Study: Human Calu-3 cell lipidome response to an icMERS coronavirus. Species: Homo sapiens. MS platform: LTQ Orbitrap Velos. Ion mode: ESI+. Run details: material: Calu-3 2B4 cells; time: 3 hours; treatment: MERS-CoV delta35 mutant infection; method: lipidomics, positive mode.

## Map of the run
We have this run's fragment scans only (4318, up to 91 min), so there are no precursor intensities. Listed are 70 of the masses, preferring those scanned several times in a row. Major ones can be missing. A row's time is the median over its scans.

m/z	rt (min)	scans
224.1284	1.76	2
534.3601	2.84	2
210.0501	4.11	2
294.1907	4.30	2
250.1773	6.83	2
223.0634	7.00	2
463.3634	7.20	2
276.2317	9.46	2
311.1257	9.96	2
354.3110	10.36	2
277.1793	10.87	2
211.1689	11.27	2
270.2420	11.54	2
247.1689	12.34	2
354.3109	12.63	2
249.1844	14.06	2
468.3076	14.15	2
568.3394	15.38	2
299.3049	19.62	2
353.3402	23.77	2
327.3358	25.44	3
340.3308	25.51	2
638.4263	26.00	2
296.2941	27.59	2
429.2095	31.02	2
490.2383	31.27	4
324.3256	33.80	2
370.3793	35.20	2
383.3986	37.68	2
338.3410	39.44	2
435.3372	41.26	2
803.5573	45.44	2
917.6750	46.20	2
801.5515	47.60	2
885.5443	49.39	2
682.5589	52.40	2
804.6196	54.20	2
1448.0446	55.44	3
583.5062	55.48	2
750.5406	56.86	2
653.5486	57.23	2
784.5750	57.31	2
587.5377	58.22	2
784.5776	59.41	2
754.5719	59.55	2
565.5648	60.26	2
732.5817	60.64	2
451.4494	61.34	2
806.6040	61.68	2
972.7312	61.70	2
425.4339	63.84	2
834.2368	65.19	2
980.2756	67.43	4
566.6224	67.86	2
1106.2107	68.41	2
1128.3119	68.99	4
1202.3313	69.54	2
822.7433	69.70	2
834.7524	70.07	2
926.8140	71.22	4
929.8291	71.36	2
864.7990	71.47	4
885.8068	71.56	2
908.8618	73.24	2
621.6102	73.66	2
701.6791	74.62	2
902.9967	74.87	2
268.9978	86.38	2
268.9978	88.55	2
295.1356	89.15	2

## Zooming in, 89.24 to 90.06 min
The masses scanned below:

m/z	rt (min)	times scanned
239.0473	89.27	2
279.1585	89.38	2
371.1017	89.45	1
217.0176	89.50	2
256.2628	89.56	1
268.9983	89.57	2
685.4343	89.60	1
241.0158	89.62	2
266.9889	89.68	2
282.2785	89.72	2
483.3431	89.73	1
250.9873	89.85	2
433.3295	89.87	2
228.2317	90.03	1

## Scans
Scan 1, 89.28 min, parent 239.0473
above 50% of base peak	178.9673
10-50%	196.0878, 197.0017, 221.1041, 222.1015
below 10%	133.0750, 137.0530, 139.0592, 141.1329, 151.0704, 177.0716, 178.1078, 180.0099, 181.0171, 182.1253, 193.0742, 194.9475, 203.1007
Likely inorganic or metal-containing ion. This scan alone may not settle the call.

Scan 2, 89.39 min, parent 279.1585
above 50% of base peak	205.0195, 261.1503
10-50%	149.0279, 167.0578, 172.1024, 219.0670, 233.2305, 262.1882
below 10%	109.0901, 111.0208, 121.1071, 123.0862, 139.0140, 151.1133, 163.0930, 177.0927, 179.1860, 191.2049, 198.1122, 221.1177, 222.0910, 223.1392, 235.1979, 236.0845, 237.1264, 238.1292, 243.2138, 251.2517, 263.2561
Tentative composition C16H23O4+. Much of the strong signal is not assigned to this ion.

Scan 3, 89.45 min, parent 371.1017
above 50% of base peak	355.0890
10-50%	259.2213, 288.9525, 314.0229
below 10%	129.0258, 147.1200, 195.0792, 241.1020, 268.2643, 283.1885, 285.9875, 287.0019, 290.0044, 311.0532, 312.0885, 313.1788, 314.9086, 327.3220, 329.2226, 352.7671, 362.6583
Likely siloxane background ion. This scan alone may not settle the call.

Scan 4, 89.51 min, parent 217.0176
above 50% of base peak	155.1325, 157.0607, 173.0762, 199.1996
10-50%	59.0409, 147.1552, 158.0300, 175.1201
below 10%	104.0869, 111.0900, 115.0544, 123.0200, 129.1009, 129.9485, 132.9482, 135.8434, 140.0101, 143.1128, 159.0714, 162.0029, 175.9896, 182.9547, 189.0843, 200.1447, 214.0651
No formula scored well. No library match.

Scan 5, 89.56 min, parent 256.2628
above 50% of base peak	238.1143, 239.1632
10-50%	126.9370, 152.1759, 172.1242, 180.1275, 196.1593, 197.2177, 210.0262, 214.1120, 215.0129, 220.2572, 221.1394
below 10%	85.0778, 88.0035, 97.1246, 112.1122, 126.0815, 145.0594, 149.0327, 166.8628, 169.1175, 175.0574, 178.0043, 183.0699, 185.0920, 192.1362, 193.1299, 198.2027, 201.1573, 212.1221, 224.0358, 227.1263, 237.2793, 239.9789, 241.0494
Tentative composition C16H34NO+. This scan alone may not settle the call.

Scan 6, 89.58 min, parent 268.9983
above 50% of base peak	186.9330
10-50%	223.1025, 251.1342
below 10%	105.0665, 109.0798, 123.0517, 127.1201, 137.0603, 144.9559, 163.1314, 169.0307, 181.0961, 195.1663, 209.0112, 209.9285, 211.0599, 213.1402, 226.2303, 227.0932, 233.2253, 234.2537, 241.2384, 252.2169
Probably not a sample metabolite as such: salt cluster ion, C6H9O6Na4+. This scan alone may not settle the call.

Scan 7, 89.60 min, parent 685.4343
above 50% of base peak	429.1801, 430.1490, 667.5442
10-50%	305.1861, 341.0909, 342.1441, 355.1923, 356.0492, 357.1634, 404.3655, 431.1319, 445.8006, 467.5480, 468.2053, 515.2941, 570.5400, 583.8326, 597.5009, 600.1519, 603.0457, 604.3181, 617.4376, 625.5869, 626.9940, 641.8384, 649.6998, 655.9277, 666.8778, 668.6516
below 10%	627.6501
Composition C42H63NaO4P+; not identified further. This ion alone may not settle the call.

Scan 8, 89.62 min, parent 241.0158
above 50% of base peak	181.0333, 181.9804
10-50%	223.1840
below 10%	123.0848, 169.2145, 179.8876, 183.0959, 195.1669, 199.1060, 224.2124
Likely inorganic or metal-containing ion. This scan alone may not settle the call.

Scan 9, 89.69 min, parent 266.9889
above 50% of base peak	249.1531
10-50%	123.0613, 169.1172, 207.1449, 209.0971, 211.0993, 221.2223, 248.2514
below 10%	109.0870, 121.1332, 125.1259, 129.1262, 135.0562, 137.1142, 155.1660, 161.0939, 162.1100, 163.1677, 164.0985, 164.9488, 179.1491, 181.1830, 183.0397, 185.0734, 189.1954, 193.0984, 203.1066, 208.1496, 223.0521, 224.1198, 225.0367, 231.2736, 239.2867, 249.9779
Likely inorganic or metal-containing ion. This scan alone may not settle the call.

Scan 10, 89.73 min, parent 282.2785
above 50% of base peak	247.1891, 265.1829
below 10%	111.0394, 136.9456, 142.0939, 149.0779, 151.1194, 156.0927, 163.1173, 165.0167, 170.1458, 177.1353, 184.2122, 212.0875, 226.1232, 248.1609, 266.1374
Tentative composition C18H36NO+. This scan alone may not settle the call. Much of the strong signal is not assigned to this ion.

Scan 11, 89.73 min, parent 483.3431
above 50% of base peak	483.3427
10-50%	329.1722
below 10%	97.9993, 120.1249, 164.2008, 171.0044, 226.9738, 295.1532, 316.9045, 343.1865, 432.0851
C29H48NaO4+; most likely C29H48O4 as [M+Na]+. No structure assigned. Class: Benzene and substituted derivatives.
Peak formulas, by exact mass: 97.9993 C4H2O3+•; 329.1722 C18H26NaO4+; 343.1865 C19H28NaO4+; 483.3427 C29H48NaO4+ precursor
Candidates for C29H48O4 [M+Na]+, with the chance of each: 1-O-decyl 2-O-undecyl benzene-1,2-dicarboxylate, CCCCCCCCCCCOC(=O)c1ccccc1C(=O)OCCCCCCCCCC: 27%; 1-O-decyl 2-O-(9-methyldecyl) benzene-1,2-dicarboxylate, CCCCCCCCCCOC(=O)c1ccccc1C(=O)OCCCCCCCCC(C)C: 10%; CC(C)CCCCCCCCOC(=O)c1ccccc1C(=O)OCCCCCCCC(C)C: 7%; 2-O-(8-methylnonyl) 1-O-undecyl benzene-1,2-dicarboxylate, CCCCCCCCCCCOC(=O)c1ccccc1C(=O)OCCCCCCCC(C)C: 5%; none of these: 51%

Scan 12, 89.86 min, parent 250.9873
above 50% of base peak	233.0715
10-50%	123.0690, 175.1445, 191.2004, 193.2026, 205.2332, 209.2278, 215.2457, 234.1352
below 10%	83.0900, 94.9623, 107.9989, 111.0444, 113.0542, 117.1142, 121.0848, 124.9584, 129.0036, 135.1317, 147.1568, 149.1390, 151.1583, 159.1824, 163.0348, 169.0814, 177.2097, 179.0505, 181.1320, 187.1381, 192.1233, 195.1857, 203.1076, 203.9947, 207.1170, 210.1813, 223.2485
Likely inorganic or metal-containing ion. This scan alone may not settle the call.

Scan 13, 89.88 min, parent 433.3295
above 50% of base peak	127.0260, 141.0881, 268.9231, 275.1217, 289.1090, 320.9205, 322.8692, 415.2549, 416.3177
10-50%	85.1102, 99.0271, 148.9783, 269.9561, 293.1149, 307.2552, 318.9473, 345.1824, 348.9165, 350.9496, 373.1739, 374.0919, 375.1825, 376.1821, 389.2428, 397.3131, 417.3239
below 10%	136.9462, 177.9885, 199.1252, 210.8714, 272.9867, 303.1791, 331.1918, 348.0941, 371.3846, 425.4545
Tentative composition C27H45O4+. This scan alone may not settle the call. Much of the strong signal is not assigned to this ion.

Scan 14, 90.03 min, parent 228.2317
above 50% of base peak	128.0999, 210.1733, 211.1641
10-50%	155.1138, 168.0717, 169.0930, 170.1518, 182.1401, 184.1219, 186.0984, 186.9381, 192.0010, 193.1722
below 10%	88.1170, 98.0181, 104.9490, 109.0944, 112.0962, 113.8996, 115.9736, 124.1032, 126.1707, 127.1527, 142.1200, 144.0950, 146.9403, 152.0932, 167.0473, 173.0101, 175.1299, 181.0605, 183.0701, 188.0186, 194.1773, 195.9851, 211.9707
Tentative composition C14H30NO+. Much of the strong signal is not assigned to this ion.

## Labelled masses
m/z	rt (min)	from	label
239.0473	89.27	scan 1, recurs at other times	probably an inorganic or metal-containing ion (perhaps background, or a peak's tail)
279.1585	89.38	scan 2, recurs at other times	tentatively C16H23O4+ (the spectrum may be mixed) (perhaps background, or a peak's tail)
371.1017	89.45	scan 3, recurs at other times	probably a siloxane background ion (perhaps background, or a peak's tail)
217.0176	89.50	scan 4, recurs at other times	not assigned (perhaps background, or a peak's tail)
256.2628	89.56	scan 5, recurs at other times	tentatively C16H34NO+ (perhaps background, or a peak's tail)
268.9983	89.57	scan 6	probably a salt cluster ion
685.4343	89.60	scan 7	probably C42H63NaO4P+
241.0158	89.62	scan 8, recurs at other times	probably an inorganic or metal-containing ion (perhaps background, or a peak's tail)
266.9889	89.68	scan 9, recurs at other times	probably an inorganic or metal-containing ion (perhaps background, or a peak's tail)
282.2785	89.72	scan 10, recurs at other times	tentatively C18H36NO+ (the spectrum may be mixed) (perhaps background, or a peak's tail)
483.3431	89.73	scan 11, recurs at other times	probably C29H48O4 [M+Na]+ (perhaps background, or a peak's tail)
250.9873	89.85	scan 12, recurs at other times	probably an inorganic or metal-containing ion (perhaps background, or a peak's tail)
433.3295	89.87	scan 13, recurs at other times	tentatively C27H45O4+ (the spectrum may be mixed) (perhaps background, or a peak's tail)
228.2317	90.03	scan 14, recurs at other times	tentatively C14H30NO+ (the spectrum may be mixed) (perhaps background, or a peak's tail)